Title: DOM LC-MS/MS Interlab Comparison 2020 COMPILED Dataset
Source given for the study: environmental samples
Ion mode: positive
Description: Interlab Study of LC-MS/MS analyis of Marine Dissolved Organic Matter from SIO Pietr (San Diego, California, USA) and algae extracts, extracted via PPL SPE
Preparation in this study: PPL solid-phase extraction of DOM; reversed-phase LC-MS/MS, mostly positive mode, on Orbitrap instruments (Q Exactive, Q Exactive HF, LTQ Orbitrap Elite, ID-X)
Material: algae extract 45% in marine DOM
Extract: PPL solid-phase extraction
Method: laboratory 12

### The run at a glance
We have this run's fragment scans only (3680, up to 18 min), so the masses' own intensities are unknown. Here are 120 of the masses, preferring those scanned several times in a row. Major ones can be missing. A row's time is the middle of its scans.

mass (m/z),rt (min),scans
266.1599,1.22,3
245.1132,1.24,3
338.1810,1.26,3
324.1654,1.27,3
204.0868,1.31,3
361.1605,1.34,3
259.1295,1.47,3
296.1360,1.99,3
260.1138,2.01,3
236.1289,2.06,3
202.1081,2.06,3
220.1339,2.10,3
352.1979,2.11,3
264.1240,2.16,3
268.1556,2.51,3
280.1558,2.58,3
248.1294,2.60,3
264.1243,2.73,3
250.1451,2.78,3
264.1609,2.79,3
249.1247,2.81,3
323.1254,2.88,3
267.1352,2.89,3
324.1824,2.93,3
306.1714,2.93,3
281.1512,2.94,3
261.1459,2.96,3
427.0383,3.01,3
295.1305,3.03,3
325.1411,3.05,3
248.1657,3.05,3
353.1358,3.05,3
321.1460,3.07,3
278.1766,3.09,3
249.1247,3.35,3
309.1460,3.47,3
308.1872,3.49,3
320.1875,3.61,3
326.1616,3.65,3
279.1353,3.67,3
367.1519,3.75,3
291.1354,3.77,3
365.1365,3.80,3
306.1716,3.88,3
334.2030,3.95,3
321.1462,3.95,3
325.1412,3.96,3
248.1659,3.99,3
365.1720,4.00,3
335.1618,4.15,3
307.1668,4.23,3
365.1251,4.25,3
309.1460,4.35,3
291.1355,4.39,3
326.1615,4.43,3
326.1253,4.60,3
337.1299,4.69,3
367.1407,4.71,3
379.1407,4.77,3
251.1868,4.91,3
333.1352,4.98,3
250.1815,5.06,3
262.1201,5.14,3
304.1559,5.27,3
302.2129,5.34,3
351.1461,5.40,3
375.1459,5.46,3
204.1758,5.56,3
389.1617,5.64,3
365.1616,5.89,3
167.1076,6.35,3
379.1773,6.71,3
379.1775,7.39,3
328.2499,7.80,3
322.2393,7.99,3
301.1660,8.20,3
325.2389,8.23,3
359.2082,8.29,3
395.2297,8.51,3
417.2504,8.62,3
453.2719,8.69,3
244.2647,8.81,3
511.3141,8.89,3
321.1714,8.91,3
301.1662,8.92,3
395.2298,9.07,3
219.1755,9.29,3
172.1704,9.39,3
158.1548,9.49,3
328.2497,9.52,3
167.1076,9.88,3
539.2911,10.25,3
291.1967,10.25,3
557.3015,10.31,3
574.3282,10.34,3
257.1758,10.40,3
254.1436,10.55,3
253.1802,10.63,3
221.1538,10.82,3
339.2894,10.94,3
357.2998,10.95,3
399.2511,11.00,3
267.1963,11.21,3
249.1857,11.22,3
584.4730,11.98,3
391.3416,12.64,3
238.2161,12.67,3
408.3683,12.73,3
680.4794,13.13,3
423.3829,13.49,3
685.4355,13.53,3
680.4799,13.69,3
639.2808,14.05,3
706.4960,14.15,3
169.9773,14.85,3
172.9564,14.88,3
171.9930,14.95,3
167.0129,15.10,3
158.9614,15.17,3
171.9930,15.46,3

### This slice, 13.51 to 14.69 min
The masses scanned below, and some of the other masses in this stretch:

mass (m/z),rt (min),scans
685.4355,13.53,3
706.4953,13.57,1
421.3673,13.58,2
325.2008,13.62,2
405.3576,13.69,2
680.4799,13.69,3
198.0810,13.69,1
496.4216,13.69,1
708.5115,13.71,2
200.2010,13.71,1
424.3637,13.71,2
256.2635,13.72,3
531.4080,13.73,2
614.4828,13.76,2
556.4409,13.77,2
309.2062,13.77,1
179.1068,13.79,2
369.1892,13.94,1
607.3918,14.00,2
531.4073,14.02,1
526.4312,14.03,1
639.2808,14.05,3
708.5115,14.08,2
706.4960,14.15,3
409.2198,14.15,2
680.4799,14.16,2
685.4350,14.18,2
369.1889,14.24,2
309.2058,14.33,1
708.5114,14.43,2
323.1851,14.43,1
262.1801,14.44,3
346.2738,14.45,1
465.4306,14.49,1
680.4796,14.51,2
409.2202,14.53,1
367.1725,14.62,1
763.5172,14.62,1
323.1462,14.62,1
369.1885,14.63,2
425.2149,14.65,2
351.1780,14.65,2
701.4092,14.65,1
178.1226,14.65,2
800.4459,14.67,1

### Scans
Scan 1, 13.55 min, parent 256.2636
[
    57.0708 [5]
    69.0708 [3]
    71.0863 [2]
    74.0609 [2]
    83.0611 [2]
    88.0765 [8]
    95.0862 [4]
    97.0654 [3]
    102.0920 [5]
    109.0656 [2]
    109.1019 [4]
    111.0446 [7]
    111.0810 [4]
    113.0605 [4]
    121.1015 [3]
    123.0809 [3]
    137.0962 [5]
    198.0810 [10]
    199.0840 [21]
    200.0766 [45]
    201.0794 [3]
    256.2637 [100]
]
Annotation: Best ion formula, uncertain: C16H34NO+. This scan alone may not settle the call.

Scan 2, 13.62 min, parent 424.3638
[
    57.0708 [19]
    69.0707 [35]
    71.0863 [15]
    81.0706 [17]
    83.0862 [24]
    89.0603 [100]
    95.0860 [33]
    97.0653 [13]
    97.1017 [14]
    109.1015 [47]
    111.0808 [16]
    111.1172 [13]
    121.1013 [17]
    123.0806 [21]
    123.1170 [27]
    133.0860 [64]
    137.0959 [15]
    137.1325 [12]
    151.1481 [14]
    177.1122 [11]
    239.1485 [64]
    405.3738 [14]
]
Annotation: Likely Laureth-5, CCCCCCCCCCCCOCCOCCOCCOCCOCCO or a close isomer (C22H46O6, [M+NH4]+). Likely class: Organooxygen compounds.
Structure candidates for C22H46O6 [M+NH4]+, most likely first: Laureth-5, CCCCCCCCCCCCOCCOCCOCCOCCOCCO: 0.18; CCCCCCCCCCC(C)OCCOCCOCCOCCOCCO: 0.08; CCCCCCCCCC(CC)OCCOCCOCCOCCOCCO: 0.05; something else: 0.69
Peaks: 57.0708 = C4H9+; 69.0707 = C5H9+; 71.0863 = C5H11+; 81.0706 = C6H9+; 83.0862 = C6H11+; 95.0860 = C7H11+; 97.0653 = C6H9O+; 97.1017 = C7H13+; 109.1015 = C8H13+; 111.0808 = C7H11O+; 111.1172 = C8H15+; 123.1170 = C9H15+; 137.0959 = C9H13O+; 137.1325 = C10H17+; 151.1481 = C11H19+

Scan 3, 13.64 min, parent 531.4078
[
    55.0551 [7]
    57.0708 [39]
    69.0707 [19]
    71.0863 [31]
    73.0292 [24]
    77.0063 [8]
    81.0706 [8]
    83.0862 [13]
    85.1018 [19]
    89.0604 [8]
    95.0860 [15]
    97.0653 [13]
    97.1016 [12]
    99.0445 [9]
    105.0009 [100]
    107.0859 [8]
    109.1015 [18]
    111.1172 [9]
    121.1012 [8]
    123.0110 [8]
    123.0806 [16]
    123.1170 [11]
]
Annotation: By mass alone: 123.1170 C9H15+, 111.1172 C8H15+, 109.1015 C8H13+, 107.0859 C8H11+, 97.1016 C7H13+, 95.0860 C7H11+, 89.0604 C4H9O2+, 85.1018 C6H13+, 83.0862 C6H11+, 81.0706 C6H9+, 73.0292 C3H5O2+, 71.0863 C5H11+, 69.0707 C5H9+, 57.0708 C4H9+, 55.0551 C4H7+. Ranked ion formulas (unconfirmed): C30H59O5S+ 0.30.

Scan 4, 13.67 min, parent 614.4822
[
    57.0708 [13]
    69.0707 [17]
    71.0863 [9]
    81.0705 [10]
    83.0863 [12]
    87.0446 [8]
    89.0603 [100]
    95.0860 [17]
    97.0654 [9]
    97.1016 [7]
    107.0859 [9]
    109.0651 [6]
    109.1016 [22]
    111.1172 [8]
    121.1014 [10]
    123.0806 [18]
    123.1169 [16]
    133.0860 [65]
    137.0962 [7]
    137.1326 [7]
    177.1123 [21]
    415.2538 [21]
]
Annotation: By mass alone: 137.1326 C10H17+, 123.1169 C9H15+, 111.1172 C8H15+, 109.1016 C8H13+, 107.0859 C8H11+, 97.1016 C7H13+, 95.0860 C7H11+, 89.0603 C4H9O2+, 87.0446 C4H7O2+, 83.0863 C6H11+, 81.0705 C6H9+, 71.0863 C5H11+, 69.0707 C5H9+, 57.0708 C4H9+.

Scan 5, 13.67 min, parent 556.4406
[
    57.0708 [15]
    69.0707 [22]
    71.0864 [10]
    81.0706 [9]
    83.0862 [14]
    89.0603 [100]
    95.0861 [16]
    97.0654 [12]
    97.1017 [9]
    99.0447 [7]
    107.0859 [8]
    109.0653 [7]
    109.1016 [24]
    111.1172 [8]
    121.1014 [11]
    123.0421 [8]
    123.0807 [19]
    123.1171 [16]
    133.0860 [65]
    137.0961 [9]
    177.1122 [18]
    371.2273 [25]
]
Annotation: By mass alone: 123.1171 C9H15+, 111.1172 C8H15+, 109.1016 C8H13+, 107.0859 C8H11+, 97.1017 C7H13+, 95.0861 C7H11+, 89.0603 C4H9O2+, 83.0862 C6H11+, 81.0706 C6H9+, 71.0864 C5H11+, 69.0707 C5H9+, 57.0708 C4H9+. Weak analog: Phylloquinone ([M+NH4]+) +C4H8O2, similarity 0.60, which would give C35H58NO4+.

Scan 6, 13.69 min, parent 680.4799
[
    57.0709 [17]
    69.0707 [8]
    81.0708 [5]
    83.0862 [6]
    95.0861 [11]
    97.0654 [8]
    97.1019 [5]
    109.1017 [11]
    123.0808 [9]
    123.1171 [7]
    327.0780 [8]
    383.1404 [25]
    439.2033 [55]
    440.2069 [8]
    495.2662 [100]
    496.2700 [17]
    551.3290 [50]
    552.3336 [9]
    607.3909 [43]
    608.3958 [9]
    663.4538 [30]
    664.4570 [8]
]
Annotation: [M+NH4]+ of C42H63O4P, probably Tris(2,4-di-tert-butylphenyl)phosphate, CC(C)(C)c1ccc(OP(=O)(Oc2ccc(C(C)(C)C)cc2C(C)(C)C)Oc2ccc(C(C)(C)C)cc2C(C)(C)C)c(C(C)(C)C)c1. Likely class: Organic phosphoric acids and derivatives.
Structure candidates for C42H63O4P [M+NH4]+, most likely first: Tris(2,4-di-tert-butylphenyl)phosphate, CC(C)(C)c1ccc(OP(=O)(Oc2ccc(C(C)(C)C)cc2C(C)(C)C)Oc2ccc(C(C)(C)C)cc2C(C)(C)C)c(C(C)(C)C)c1: 0.83; something else: 0.17
Peaks: 57.0709 = C4H9+; 69.0707 = C5H9+; 81.0708 = C6H9+; 83.0862 = C6H11+; 95.0861 = C7H11+; 97.0654 = C6H9O+; 97.1019 = C7H13+; 109.1017 = C8H13+; 123.1171 = C9H15+; 439.2033 = C26H32O4P+; 495.2662 = C30H40O4P+; 551.3290 = C34H48O4P+; 663.4538 = C42H64O4P+ (loss of NH3)

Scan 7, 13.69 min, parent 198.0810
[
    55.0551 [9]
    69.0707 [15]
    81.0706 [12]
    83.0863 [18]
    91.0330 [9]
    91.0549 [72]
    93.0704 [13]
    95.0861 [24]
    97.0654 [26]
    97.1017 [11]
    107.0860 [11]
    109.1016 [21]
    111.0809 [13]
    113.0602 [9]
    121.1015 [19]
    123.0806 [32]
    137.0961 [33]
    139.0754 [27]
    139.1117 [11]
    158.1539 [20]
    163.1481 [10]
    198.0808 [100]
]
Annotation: Best ion formula, uncertain: C7H12N5S+. The call may need more than this one scan.
Structure candidates for C7H11N5S [M+H]+, most likely first: 2-N-cyclopropyl-6-methylsulfanyl-1,3,5-triazine-2,4-diamine, CSc1nc(N)nc(NC2CC2)n1: 0.29; 6-methylsulfanyl-2-N-prop-2-enyl-1,3,5-triazine-2,4-diamine, C=CCNc1nc(N)nc(SC)n1: 0.04; something else: 0.67
Peaks: 55.0551 = C4H7+; 91.0330 = C2H7N2S+; 137.0961 = C7H11N3+•; 198.0808 = C7H12N5S+ precursor

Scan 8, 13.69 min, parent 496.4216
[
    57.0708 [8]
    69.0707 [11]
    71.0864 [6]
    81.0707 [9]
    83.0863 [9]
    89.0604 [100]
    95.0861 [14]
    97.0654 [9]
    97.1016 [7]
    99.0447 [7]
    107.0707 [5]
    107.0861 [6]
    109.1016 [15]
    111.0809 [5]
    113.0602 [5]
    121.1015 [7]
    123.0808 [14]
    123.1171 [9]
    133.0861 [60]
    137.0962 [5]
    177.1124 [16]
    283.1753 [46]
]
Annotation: Best ion formula, uncertain: C26H58NO7+.
Structure candidates for C26H54O7 [M+NH4]+, most likely first: 3,6,9,12,15,18-Hexaoxadotriacontan-1-ol, CCCCCCCCCCCCCCOCCOCCOCCOCCOCCOCCO: 0.41; something else: 0.59
Peaks: 57.0708 = C4H9+; 69.0707 = C5H9+; 71.0864 = C5H11+; 81.0707 = C6H9+; 83.0863 = C6H11+; 95.0861 = C7H11+; 97.0654 = C6H9O+; 97.1016 = C7H13+; 99.0447 = C5H7O2+; 107.0707 = C4H11O3+; 107.0861 = C8H11+; 109.1016 = C8H13+; 111.0809 = C7H11O+; 113.0602 = C6H9O2+; 123.1171 = C9H15+; 137.0962 = C9H13O+; 283.1753 = C12H27O7+

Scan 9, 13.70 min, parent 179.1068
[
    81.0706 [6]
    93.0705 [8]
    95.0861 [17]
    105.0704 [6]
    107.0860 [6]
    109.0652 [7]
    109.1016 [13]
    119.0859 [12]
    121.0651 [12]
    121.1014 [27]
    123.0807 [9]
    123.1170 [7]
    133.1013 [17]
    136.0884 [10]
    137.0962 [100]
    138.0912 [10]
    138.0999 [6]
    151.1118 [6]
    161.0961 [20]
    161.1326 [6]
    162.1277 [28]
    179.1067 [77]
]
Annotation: C11H15O2+; most likely C11H14O2 as [M+H]+. No structure assigned. Likely class: Organooxygen compounds.
Structure candidates for C11H14O2 [M+H]+, most likely first: 3-acetyl-2,4,4-trimethylcyclohexa-2,5-dien-1-one, CC(=O)C1=C(C)C(=O)C=CC1(C)C: 0.16; 2,6-dimethyl-6-(2-oxopropyl)cyclohexa-2,4-dien-1-one, CC(=O)CC1(C)C=CC=C(C)C1=O: 0.10; 5-acetyl-4,6,6-trimethylcyclohexa-2,4-dien-1-one, CC(=O)C1=C(C)C=CC(=O)C1(C)C: 0.07; something else: 0.67
Peaks: 81.0706 = C6H9+ (loss of C5H6O2); 93.0705 = C7H9+ (loss of C4H6O2); 95.0861 = C7H11+ (loss of C4H4O2); 105.0704 = C8H9+ (loss of C3H6O2); 107.0860 = C8H11+ (loss of C3H4O2); 109.0652 = C7H9O+ (loss of C4H6O); 109.1016 = C8H13+ (loss of C3H2O2); 119.0859 = C9H11+ (loss of C2H4O2); 121.0651 = C8H9O+ (loss of C3H6O); 123.1170 = C9H15+ (loss of C2O2); 137.0962 = C9H13O+ (loss of C2H2O); 151.1118 = C10H15O+ (loss of CO); 161.0961 = C11H13O+ (loss of H2O); 179.1067 = C11H15O2+ precursor

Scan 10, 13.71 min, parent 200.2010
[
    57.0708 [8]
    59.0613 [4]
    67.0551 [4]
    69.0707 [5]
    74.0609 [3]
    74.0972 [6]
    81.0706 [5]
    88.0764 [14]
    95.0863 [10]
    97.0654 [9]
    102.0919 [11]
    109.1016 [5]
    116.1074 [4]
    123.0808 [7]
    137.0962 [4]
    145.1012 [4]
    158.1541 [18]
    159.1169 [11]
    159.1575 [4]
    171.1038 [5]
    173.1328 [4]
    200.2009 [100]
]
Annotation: C12H26NO+; most likely C12H25NO as [M+H]+. No structure assigned.
Peaks: 57.0708 = C4H9+; 67.0551 = C5H7+; 69.0707 = C5H9+; 74.0609 = C3H8NO+; 74.0972 = C4H12N+; 81.0706 = C6H9+; 88.0764 = C4H10NO+; 95.0863 = C7H11+; 97.0654 = C6H9O+; 102.0919 = C5H12NO+ (loss of C7H14); 109.1016 = C8H13+; 116.1074 = C6H14NO+ (loss of C6H12); 158.1541 = C9H20NO+ (loss of C3H6); 200.2009 = C12H26NO+ precursor

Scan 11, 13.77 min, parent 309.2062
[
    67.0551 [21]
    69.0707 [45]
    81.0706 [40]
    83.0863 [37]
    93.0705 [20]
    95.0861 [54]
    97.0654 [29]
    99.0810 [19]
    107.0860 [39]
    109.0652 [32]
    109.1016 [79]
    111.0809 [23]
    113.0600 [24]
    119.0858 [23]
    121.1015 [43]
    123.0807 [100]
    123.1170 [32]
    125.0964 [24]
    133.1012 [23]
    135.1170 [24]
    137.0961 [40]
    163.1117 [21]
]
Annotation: Ion formula C18H29O4+; adduct and structure open.
Peaks: 67.0551 = C5H7+; 69.0707 = C5H9+; 81.0706 = C6H9+; 83.0863 = C6H11+; 93.0705 = C7H9+; 95.0861 = C7H11+; 97.0654 = C6H9O+; 99.0810 = C6H11O+; 107.0860 = C8H11+; 109.0652 = C7H9O+; 109.1016 = C8H13+; 111.0809 = C7H11O+; 113.0600 = C6H9O2+; 119.0858 = C9H11+; 123.1170 = C9H15+; 125.0964 = C8H13O+; 135.1170 = C10H15+; 137.0961 = C9H13O+; 163.1117 = C11H15O+

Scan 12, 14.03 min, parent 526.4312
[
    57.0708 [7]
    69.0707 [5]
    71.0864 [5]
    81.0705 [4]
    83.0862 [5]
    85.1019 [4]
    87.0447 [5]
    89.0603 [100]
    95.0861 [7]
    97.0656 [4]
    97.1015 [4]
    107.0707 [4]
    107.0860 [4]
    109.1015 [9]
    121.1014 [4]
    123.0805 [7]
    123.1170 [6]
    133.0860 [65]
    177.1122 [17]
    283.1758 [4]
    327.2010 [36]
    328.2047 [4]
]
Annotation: C27H60NO8+; most likely C27H56O8 as [M+NH4]+. No structure assigned. Likely class: Organooxygen compounds.
Structure candidates for C27H56O8 [M+NH4]+, most likely first: CCCCCCCCCCCCCOCCOCCOCCOCCOCCOCCOCCO: 0.19; CCCCCCCCCCCC(C)OCCOCCOCCOCCOCCOCCOCCO (in silico): 0.10; something else: 0.71
Peaks: 57.0708 = C4H9+; 69.0707 = C5H9+; 71.0864 = C5H11+; 81.0705 = C6H9+; 83.0862 = C6H11+; 87.0447 = C4H7O2+; 95.0861 = C7H11+; 97.0656 = C6H9O+; 107.0707 = C4H11O3+; 109.1015 = C8H13+; 123.1170 = C9H15+

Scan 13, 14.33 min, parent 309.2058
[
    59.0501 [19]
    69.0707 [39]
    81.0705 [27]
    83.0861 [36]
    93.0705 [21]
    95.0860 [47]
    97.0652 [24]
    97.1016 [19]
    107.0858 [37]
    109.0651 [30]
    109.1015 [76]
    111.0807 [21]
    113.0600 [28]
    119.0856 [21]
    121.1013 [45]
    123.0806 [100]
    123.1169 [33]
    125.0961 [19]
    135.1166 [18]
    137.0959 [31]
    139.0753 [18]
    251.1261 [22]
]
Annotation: Ion formula C18H29O4+; adduct and structure open.
Peaks: 59.0501 = C3H7O+; 69.0707 = C5H9+; 81.0705 = C6H9+; 83.0861 = C6H11+; 93.0705 = C7H9+; 95.0860 = C7H11+; 97.0652 = C6H9O+; 97.1016 = C7H13+; 107.0858 = C8H11+; 109.0651 = C7H9O+; 109.1015 = C8H13+; 111.0807 = C7H11O+; 113.0600 = C6H9O2+; 119.0856 = C9H11+; 123.1169 = C9H15+; 125.0961 = C8H13O+; 135.1166 = C10H15+; 139.0753 = C8H11O2+

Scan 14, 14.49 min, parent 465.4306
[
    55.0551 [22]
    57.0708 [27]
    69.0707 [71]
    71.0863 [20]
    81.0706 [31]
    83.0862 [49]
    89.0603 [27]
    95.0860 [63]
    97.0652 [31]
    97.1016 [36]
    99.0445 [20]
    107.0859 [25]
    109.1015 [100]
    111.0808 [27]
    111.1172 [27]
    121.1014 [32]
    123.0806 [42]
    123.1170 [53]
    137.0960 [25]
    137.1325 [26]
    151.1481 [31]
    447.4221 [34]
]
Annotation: Ion formula C30H57O3+; adduct and structure open. Likely class: Fatty Acyls.
Peaks: 55.0551 = C4H7+; 57.0708 = C4H9+; 69.0707 = C5H9+; 71.0863 = C5H11+; 81.0706 = C6H9+; 83.0862 = C6H11+; 95.0860 = C7H11+; 97.0652 = C6H9O+; 97.1016 = C7H13+; 99.0445 = C5H7O2+; 107.0859 = C8H11+; 109.1015 = C8H13+; 111.0808 = C7H11O+; 111.1172 = C8H15+; 123.1170 = C9H15+; 137.0960 = C9H13O+; 137.1325 = C10H17+; 151.1481 = C11H19+; 447.4221 = C30H55O2+ (loss of H2O)

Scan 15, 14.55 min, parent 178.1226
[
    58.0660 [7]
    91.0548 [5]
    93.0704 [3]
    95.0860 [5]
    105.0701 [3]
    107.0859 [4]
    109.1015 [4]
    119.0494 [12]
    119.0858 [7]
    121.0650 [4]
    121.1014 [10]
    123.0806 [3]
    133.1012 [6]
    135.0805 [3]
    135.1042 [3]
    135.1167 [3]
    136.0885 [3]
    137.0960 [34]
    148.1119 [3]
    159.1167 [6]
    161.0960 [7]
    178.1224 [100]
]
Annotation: Ion formula C11H16NO+; adduct and structure open.
Peaks: 58.0660 = C3H8N+; 91.0548 = C7H7+ (loss of C4H9NO); 93.0704 = C7H9+ (loss of C4H7NO); 95.0860 = C7H11+ (loss of C4H5NO); 105.0701 = C8H9+ (loss of C3H7NO); 107.0859 = C8H11+ (loss of C3H5NO); 109.1015 = C8H13+ (loss of C3H3NO); 119.0494 = C8H7O+ (loss of C3H9N); 119.0858 = C9H11+ (loss of C2H5NO); 121.0650 = C8H9O+ (loss of C3H7N); 135.1042 = C9H13N+•; 135.1167 = C10H15+ (loss of HNCO); 136.0885 = C9H12O+•; 137.0960 = C9H13O+ (loss of C2H3N); 178.1224 = C11H16NO+ precursor

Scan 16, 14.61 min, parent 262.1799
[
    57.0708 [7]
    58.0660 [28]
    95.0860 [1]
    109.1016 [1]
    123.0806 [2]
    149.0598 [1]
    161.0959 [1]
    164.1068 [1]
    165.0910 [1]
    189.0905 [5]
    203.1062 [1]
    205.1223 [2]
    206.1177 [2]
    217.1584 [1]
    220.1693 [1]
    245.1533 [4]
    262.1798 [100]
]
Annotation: Ion formula C16H24NO2+; adduct and structure open.
Peaks: 57.0708 = C4H9+; 58.0660 = C3H8N+; 205.1223 = C13H17O2+ (loss of C3H7N); 206.1177 = C12H16NO2+ (loss of C4H8); 262.1798 = C16H24NO2+ precursor

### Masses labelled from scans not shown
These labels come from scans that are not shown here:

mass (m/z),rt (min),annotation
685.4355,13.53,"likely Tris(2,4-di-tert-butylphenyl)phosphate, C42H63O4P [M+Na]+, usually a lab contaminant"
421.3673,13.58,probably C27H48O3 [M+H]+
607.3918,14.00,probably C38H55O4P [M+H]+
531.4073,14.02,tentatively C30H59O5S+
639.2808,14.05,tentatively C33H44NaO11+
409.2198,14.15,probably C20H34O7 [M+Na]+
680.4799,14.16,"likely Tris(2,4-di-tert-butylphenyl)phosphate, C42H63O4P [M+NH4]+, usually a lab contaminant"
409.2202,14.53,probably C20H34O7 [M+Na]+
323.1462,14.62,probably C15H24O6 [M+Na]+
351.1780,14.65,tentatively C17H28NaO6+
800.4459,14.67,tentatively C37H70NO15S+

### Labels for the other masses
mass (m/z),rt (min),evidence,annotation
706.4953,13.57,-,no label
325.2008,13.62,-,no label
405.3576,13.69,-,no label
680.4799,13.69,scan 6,"likely Tris(2,4-di-tert-butylphenyl)phosphate, C42H63O4P [M+NH4]+, usually a lab contaminant"
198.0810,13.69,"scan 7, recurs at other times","tentatively C7H12N5S+ (perhaps background, or a peak's tail)"
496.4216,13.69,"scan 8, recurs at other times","tentatively C26H58NO7+ (perhaps background, or a peak's tail)"
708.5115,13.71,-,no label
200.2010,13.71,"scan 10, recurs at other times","probably C12H25NO [M+H]+ (perhaps background, or a peak's tail)"
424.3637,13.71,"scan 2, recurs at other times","likely Laureth-5 or an isomer, C22H46O6 [M+NH4]+, usually a lab contaminant (perhaps background, or a peak's tail)"
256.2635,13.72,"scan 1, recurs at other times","tentatively C16H34NO+ (perhaps background, or a peak's tail)"
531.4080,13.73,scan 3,no label
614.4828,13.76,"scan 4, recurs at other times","no label (perhaps background, or a peak's tail)"
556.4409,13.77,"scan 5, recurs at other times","no label (perhaps background, or a peak's tail)"
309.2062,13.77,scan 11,C18H29O4+
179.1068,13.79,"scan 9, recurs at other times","probably C11H14O2 [M+H]+ (perhaps background, or a peak's tail)"
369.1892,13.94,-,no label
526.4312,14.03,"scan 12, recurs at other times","probably C27H56O8 [M+NH4]+ (perhaps background, or a peak's tail)"
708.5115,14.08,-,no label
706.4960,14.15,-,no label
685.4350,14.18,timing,"probably [M+Na]+ of the molecule that gives 680.4799 (likely Tris(2,4-di-tert-butylphenyl)phosphate), usually a lab contaminant"
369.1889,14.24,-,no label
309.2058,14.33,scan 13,C18H29O4+
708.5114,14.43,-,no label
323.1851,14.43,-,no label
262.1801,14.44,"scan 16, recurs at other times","C16H24NO2+ (perhaps background, or a peak's tail)"
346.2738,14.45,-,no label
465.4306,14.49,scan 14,C30H57O3+
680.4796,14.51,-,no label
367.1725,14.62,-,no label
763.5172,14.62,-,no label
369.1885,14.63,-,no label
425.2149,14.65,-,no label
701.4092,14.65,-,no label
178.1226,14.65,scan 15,C11H16NO+

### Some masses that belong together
- At 14.16 min, 2 masses probably come from one molecule, likely Tris(2,4-di-tert-butylphenyl)phosphate (C42H63O4P), usually a lab contaminant: 680.4799 [M+NH4]+ and 685.4350 [M+Na]+.